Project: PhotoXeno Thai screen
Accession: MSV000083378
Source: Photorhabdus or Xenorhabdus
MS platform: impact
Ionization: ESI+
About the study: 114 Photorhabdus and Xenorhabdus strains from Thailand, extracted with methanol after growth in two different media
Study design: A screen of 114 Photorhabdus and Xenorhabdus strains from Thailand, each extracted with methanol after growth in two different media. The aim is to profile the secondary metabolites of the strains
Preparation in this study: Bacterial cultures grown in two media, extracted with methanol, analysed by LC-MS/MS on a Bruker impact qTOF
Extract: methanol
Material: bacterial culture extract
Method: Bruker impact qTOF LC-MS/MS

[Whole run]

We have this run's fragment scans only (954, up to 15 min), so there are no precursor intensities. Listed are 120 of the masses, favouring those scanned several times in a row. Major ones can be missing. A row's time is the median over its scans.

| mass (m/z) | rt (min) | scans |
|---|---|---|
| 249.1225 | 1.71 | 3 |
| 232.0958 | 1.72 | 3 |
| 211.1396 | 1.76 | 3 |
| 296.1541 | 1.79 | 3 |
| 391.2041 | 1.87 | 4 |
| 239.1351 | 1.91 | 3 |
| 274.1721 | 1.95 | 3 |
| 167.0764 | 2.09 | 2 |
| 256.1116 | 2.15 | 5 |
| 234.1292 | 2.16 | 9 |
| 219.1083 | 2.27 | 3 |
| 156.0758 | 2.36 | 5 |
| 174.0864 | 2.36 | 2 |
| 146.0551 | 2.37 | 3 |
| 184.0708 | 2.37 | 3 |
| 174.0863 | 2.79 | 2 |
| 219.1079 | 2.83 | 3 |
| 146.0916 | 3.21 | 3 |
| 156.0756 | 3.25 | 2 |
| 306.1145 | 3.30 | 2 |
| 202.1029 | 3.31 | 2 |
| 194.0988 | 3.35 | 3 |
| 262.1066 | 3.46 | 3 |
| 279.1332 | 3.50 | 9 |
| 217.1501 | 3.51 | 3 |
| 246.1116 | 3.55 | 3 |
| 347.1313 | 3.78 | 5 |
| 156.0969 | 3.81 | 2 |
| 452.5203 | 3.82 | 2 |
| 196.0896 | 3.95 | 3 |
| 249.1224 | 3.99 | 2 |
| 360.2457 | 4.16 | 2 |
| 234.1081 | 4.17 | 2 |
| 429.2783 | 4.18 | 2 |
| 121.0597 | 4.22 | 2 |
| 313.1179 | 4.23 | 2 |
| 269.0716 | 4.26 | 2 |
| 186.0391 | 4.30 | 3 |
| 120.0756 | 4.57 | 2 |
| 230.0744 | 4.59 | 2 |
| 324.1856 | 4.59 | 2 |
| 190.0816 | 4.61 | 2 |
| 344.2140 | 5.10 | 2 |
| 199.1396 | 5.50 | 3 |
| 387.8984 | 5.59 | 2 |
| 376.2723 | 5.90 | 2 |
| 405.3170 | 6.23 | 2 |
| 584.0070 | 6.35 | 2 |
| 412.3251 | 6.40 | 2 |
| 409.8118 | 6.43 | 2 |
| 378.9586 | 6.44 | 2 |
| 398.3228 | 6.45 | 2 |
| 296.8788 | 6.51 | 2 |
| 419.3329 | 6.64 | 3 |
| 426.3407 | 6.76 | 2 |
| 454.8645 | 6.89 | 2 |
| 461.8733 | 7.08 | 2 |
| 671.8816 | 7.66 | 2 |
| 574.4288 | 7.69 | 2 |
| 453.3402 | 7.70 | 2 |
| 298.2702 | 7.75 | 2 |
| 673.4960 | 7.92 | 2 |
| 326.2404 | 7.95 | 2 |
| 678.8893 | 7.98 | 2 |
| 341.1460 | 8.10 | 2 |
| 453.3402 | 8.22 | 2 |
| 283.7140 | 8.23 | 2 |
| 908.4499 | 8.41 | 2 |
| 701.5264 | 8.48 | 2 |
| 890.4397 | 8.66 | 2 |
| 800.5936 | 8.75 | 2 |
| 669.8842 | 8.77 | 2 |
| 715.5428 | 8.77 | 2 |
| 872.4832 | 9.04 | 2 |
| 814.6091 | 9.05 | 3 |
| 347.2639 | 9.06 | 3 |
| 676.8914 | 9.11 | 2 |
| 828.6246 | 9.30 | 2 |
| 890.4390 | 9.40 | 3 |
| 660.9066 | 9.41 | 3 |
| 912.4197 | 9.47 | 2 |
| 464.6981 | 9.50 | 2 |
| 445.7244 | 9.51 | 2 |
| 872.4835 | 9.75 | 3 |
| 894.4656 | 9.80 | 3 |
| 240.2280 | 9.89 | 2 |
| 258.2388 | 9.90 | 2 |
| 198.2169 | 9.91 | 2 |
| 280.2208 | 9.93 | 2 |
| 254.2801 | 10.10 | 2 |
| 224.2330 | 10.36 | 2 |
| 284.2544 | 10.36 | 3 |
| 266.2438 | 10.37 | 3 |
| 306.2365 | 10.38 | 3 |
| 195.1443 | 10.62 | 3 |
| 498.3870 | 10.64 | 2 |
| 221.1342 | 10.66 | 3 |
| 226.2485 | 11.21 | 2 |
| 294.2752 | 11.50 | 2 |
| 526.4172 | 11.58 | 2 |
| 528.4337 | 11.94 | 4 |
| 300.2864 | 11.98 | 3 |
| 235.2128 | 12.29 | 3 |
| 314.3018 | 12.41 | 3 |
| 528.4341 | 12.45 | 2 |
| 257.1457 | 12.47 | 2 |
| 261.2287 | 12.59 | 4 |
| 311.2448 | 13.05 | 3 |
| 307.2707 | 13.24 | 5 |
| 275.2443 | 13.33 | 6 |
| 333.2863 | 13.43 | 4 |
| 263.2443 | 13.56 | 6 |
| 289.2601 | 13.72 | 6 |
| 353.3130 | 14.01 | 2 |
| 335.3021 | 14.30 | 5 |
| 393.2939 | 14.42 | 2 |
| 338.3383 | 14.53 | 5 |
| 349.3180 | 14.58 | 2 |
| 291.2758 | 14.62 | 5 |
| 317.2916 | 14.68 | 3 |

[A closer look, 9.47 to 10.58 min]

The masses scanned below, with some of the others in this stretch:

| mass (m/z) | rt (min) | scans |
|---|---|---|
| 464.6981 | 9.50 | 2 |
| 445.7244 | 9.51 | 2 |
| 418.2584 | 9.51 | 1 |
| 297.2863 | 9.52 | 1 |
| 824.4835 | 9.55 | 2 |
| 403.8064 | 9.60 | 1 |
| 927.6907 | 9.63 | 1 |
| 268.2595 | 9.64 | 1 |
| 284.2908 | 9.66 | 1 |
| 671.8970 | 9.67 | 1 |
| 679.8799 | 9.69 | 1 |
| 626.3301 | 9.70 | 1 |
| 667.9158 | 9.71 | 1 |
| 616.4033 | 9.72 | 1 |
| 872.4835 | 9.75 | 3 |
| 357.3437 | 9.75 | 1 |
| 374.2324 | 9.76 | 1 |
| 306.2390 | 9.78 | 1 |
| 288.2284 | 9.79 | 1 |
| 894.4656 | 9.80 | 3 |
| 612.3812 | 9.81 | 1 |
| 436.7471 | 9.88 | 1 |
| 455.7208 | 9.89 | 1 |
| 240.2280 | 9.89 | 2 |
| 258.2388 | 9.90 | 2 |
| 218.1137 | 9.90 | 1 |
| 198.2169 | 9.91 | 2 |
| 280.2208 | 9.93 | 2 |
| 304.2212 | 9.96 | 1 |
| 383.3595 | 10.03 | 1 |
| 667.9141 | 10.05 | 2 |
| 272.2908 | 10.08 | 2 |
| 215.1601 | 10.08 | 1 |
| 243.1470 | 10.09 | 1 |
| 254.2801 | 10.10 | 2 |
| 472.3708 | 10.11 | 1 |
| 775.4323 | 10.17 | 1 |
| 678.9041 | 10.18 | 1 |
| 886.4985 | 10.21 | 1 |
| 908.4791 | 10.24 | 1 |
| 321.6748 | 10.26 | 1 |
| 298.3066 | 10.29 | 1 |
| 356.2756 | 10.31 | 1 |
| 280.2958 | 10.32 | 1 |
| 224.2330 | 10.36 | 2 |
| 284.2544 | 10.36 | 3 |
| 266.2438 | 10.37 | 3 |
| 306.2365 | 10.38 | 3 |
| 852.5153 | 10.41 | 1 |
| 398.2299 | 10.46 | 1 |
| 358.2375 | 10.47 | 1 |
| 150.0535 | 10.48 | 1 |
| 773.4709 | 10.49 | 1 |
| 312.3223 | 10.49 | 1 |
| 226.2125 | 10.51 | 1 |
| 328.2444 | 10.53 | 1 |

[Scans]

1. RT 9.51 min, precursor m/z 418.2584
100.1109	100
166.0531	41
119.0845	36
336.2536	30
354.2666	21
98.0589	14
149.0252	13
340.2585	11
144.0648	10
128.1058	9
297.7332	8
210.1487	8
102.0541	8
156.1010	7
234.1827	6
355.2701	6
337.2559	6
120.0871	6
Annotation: Low-mass fragments fit 102.0541 C4H8NO2+, 100.1109 C6H14N+.

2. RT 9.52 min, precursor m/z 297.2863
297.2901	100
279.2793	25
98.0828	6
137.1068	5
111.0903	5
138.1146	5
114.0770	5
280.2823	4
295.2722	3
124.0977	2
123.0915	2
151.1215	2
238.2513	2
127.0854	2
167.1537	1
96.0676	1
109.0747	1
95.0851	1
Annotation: Ranked ion formulas (unconfirmed): C18H37N2O+ 0.89. If right, neutral C18H36N2O, [M+H]+. Under C18H37N2O+: peaks explained: 279.2793 C18H35N2+, 238.2513 C16H32N+, 167.1537 C10H19N2+, 151.1215 C9H15N2+, 137.1068 C8H13N2+, 127.0854 C6H11N2O+, 123.0915 C7H11N2+, 111.0903 C6H11N2+, 109.0747 C6H9N2+, 95.0851 C7H11+.

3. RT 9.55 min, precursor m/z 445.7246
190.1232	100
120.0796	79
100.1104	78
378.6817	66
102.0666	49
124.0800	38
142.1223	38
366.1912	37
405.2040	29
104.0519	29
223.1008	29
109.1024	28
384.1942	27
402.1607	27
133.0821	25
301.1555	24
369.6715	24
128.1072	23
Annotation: Low-mass fragments fit 109.1024 C8H13+, 100.1104 C6H14N+.

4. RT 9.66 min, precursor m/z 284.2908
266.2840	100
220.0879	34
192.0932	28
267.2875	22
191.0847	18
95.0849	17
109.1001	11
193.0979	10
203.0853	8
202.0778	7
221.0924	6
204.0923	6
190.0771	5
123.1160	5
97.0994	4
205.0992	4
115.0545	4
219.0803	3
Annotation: Likely formula C18H37NO ([M+H]+, ion C18H38NO+). Confidence 0.75.
Fragment ions: 266.2840 C18H36N+ loss of H2O; 123.1160 C9H15+; 109.1001 C8H13+; 97.0994 C7H13+ loss of C11H25NO; 95.0849 C7H11+

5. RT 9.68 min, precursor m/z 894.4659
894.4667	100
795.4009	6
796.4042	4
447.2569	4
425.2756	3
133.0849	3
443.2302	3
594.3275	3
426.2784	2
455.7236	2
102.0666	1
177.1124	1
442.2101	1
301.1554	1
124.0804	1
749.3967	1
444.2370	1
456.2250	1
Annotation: Likely formula C47H65N7O9 ([M+Na]+, ion C47H65N7NaO9+). Confidence 0.73.
Fragment ions: 894.4667 C47H65N7NaO9+ (precursor); 102.0666 C3H8N3O+

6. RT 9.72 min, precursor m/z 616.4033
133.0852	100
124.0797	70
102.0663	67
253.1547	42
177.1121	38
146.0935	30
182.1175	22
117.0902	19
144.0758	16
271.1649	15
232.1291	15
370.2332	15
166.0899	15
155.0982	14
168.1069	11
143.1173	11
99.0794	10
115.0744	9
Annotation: Tentative composition C33H54N5O6+. A better scan would help confirm this. Confidence 0.73.
Structure candidates for C33H53N5O6 [M+H]+, most likely first: 0.12 CC(C)CC1NC(=O)C(Cc2ccc(O)cc2)NC(=O)C(CC(C)C)NC(=O)C(CC(C)C)NC(=O)C(CC(C)C)NC1=O; 0.88 not listed
Fragment ions: 182.1175 C10H16NO2+; 144.0758 C5H10N3O2+; 143.1173 C7H15N2O+; 117.0902 C6H13O2+; 115.0744 C6H11O2+; 102.0663 C3H8N3O+; 99.0794 C6H11O+

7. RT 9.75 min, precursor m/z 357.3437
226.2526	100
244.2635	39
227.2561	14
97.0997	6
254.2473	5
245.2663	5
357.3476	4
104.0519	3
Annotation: Tentative composition C21H45N2O2+. Confidence 0.50.
Fragment ions: 357.3476 C21H45N2O2+ (precursor); 254.2473 C16H32NO+ loss of C5H13NO; 244.2635 C15H34NO+ loss of C6H11NO; 226.2526 C15H32N+ loss of C6H13NO2; 97.0997 C7H13+

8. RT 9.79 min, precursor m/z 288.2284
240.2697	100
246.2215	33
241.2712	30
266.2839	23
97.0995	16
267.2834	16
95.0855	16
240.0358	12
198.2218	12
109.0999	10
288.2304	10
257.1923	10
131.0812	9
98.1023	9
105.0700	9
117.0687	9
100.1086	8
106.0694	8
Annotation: Tentative composition C19H30NO+. This ion alone may not settle the call. Some main peaks are unassigned, so the spectrum may be mixed.

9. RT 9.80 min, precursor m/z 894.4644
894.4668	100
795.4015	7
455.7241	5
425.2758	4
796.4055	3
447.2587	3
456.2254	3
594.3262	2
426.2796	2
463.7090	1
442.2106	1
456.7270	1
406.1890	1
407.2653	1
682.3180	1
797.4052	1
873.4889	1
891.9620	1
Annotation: Likely formula C47H65N7O9 ([M+Na]+, ion C47H65N7NaO9+). Confidence 0.77.

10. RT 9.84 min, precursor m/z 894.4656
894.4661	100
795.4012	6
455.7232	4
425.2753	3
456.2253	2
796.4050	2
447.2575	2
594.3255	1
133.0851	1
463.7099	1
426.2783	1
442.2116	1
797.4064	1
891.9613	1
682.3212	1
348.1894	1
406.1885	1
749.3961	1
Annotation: Likely formula C47H65N7O9 ([M+Na]+, ion C47H65N7NaO9+). Confidence 0.76.

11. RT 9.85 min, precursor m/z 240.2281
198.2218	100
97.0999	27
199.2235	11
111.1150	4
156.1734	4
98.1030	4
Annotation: Likely formula C15H29NO ([M+H]+, ion C15H30NO+). Confidence 0.73.
Fragment ions: 198.2218 C13H28N+ loss of C2H2O; 111.1150 C8H15+ loss of C7H15NO; 97.0999 C7H13+ loss of C8H17NO

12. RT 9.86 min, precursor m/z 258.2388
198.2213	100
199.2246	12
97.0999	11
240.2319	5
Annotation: Tentative composition C15H32NO2+. This ion alone may not settle the call. Confidence 0.73.
Fragment ions: 240.2319 C15H30NO+ loss of H2O; 198.2213 C13H28N+ loss of C2H4O2; 97.0999 C7H13+ loss of C8H19NO2

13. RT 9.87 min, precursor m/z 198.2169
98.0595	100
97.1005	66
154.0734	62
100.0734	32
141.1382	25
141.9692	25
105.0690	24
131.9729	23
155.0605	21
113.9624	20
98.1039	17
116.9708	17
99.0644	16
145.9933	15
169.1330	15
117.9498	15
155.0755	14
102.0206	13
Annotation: No annotation.

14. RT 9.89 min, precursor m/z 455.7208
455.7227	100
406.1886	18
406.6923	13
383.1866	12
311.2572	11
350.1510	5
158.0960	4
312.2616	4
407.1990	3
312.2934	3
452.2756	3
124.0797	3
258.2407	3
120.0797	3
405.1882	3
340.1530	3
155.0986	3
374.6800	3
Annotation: No annotation.

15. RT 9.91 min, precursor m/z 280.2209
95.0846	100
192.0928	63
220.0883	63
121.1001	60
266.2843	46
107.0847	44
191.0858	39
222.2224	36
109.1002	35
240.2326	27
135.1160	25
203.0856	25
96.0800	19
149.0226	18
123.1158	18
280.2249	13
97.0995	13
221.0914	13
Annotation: Low-mass fragments fit 97.0995 C7H13+.

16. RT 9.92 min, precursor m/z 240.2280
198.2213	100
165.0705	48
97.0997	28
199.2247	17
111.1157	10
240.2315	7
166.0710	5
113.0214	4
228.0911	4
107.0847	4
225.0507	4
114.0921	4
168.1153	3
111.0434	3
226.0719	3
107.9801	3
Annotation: Tentative composition C15H30NO+. A better scan would help confirm this. Confidence 0.85.
Fragment ions: 240.2315 C15H30NO+ (precursor); 198.2213 C13H28N+ loss of C2H2O; 111.1157 C8H15+ loss of C7H15NO; 107.0847 C8H11+; 97.0997 C7H13+ loss of C8H17NO

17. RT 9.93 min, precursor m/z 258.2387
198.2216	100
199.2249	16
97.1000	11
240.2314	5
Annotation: Tentative composition C15H32NO2+. This ion alone may not settle the call. Confidence 0.71.
Fragment ions: 240.2314 C15H30NO+ loss of H2O; 198.2216 C13H28N+ loss of C2H4O2; 97.1000 C7H13+ loss of C8H19NO2

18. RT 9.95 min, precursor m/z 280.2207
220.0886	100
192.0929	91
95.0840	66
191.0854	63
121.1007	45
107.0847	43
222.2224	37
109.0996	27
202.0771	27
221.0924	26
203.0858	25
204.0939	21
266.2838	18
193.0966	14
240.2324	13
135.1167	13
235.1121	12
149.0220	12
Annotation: Tentative composition C15H31NNaO2+. This ion alone may not settle the call. Some main peaks are unassigned, so the spectrum may be mixed.

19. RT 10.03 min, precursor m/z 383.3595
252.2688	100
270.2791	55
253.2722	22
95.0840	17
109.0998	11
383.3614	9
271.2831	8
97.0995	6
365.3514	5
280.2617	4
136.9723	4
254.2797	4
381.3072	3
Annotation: Ranked ion formulas (unconfirmed): C23H47N2O2+ 0.86. If right, neutral C23H46N2O2, [M+H]+. Under C23H47N2O2+: fragment formulas: 365.3514 C23H45N2O+, 280.2617 C18H34NO+, 270.2791 C17H36NO+, 252.2688 C17H34N+, 109.0998 C8H13+, 97.0995 C7H13+, 95.0840 C7H11+.

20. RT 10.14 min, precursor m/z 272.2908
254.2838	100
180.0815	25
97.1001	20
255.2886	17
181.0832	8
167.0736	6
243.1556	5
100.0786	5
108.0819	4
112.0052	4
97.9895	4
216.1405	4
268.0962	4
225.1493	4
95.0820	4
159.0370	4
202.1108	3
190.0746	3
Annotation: Likely formula C17H37NO ([M+H]+, ion C17H38NO+). A better scan would help confirm this. Confidence 0.70.
Fragment ions: 254.2838 C17H36N+ loss of H2O; 97.1001 C7H13+

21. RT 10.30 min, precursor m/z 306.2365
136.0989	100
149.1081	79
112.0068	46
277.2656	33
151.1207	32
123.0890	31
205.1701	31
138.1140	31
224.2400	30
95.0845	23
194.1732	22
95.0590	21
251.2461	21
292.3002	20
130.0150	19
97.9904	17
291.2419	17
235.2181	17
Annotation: Tentative composition C17H33NNaO2+. This ion alone may not settle the call.

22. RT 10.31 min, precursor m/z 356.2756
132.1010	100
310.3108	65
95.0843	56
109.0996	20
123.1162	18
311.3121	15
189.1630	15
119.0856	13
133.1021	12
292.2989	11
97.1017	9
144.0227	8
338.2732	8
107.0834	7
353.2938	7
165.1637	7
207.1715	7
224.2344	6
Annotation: Likely formula C20H37NO4 ([M+H]+, ion C20H38NO4+). Confidence 0.89.
Fragment ions: 224.2344 C15H30N+ loss of C5H8O4; 207.1715 C14H23O+ loss of C6H15NO3; 189.1630 C14H21+; 165.1637 C12H21+ loss of C8H17NO4; 132.1010 C6H14NO2+; 123.1162 C9H15+; 119.0856 C9H11+; 109.0996 C8H13+; 107.0834 C8H11+; 97.1017 C7H13+; 95.0843 C7H11+

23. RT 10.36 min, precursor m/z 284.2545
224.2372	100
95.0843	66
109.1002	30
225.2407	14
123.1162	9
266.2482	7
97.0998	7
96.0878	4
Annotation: Tentative composition C17H34NO2+. A better scan would help confirm this. Confidence 0.89.
Fragment ions: 266.2482 C17H32NO+ loss of H2O; 224.2372 C15H30N+ loss of C2H4O2; 123.1162 C9H15+ loss of C8H19NO2; 109.1002 C8H13+ loss of C9H21NO2; 97.0998 C7H13+ loss of C10H21NO2; 95.0843 C7H11+ loss of C10H23NO2

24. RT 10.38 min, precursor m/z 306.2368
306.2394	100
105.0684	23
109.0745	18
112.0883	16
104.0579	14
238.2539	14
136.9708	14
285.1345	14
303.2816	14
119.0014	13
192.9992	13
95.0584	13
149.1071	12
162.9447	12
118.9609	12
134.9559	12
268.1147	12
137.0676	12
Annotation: Tentative composition C17H33NNaO2+. This ion alone may not settle the call.

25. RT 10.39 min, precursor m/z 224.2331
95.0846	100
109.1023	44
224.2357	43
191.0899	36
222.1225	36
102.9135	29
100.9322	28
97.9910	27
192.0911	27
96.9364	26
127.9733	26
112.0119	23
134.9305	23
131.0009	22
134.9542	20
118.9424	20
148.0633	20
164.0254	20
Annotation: Tentative composition C15H30N+. A better scan would help confirm this. Some main peaks are unassigned, so the spectrum may be mixed.

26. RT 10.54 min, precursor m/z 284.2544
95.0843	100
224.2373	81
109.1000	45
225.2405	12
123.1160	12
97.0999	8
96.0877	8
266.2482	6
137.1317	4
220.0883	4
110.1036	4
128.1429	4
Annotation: Low-mass fragments fit 97.0999 C7H13+. Ranked ion formulas (unconfirmed): C17H34NO2+ 0.23.

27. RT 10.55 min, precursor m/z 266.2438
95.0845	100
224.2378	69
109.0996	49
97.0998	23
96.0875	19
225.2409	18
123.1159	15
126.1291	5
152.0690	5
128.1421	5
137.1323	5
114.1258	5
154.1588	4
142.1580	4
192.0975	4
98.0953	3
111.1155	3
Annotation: Tentative composition C17H32NO+. A better scan would help confirm this. Confidence 0.89.
Fragment ions: 224.2378 C15H30N+ loss of C2H2O; 154.1588 C10H20N+ loss of C7H12O; 137.1323 C10H17+ loss of C7H15NO; 128.1421 C8H18N+ loss of C9H14O; 123.1159 C9H15+ loss of C8H17NO; 114.1258 C7H16N+ loss of C10H16O; 109.0996 C8H13+ loss of C9H19NO; 97.0998 C7H13+ loss of C10H19NO; 95.0845 C7H11+ loss of C10H21NO

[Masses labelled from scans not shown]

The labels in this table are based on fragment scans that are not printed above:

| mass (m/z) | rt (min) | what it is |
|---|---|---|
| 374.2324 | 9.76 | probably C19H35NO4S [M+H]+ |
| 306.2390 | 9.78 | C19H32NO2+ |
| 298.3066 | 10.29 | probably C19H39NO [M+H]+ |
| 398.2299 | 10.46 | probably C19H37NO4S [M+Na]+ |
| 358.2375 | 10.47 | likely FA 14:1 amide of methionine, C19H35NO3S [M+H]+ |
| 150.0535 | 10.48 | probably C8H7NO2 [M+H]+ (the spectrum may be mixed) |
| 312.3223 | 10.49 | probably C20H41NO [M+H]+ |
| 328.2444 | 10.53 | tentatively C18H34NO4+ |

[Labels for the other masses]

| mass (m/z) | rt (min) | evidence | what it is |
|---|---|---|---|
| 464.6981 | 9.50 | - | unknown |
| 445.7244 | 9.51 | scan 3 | unknown |
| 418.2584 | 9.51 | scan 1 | unknown |
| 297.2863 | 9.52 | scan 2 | unknown |
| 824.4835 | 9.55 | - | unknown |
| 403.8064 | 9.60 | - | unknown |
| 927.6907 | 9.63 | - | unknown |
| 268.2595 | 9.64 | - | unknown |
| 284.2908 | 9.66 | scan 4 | probably C18H37NO [M+H]+ |
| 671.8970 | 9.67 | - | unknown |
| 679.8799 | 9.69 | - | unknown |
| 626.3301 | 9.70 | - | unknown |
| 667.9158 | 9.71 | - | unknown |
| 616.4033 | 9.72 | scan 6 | tentatively C33H54N5O6+ |
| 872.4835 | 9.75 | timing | probably [M+H]+ of the molecule that gives 894.4656 (C47H65N7O9) |
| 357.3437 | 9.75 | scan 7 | tentatively C21H45N2O2+ |
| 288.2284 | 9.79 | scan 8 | tentatively C19H30NO+ (the spectrum may be mixed) |
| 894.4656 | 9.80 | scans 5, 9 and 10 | probably C47H65N7O9 [M+Na]+ |
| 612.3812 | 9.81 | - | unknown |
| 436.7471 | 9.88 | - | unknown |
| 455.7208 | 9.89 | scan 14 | unknown |
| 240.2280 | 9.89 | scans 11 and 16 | probably C15H29NO [M+H]+ |
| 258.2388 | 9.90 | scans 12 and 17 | tentatively C15H32NO2+ |
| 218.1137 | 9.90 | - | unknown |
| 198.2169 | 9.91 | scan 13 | unknown |
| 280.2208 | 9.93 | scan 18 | tentatively C15H31NNaO2+ (the spectrum may be mixed) |
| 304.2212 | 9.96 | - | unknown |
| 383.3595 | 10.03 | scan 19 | unknown |
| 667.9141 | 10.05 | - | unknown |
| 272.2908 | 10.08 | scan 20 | probably C17H37NO [M+H]+ |
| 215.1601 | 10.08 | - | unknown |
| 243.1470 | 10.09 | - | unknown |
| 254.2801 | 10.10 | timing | probably [M+H-H2O]+ of the molecule that gives 272.2908 (C17H37NO) |
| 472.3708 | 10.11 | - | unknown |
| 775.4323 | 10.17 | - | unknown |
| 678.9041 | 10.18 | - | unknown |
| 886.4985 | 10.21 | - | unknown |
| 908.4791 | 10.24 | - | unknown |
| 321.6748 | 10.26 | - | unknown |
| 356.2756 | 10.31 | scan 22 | probably C20H37NO4 [M+H]+ |
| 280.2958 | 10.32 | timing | probably [M+H-H2O]+ of the molecule that gives 298.3066 (C19H39NO) |
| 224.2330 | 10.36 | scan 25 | tentatively C15H30N+ (the spectrum may be mixed) |
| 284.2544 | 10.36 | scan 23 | tentatively C17H34NO2+ |
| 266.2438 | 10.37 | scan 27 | tentatively C17H32NO+ |
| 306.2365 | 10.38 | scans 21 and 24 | tentatively C17H33NNaO2+ |
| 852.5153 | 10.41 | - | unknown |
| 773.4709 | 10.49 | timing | probably [2M+Na]+ of the molecule that gives 398.2299 (C19H37NO4S) |
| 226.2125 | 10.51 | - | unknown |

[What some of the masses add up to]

- At 9.80 min, 2 masses probably come from one molecule, C47H65N7O9: 894.4656 [M+Na]+ and 872.4835 [M+H]+.
- At 10.08 min, 2 masses probably come from one molecule, C17H37NO: 272.2908 [M+H]+ and 254.2801 [M+H-H2O]+.
- At 10.29 min, 2 masses probably come from one molecule, C19H39NO: 298.3066 [M+H]+ and 280.2958 [M+H-H2O]+.
- At 10.46 min, 2 masses probably come from one molecule, C19H37NO4S: 398.2299 [M+Na]+ and 773.4709 [2M+Na]+.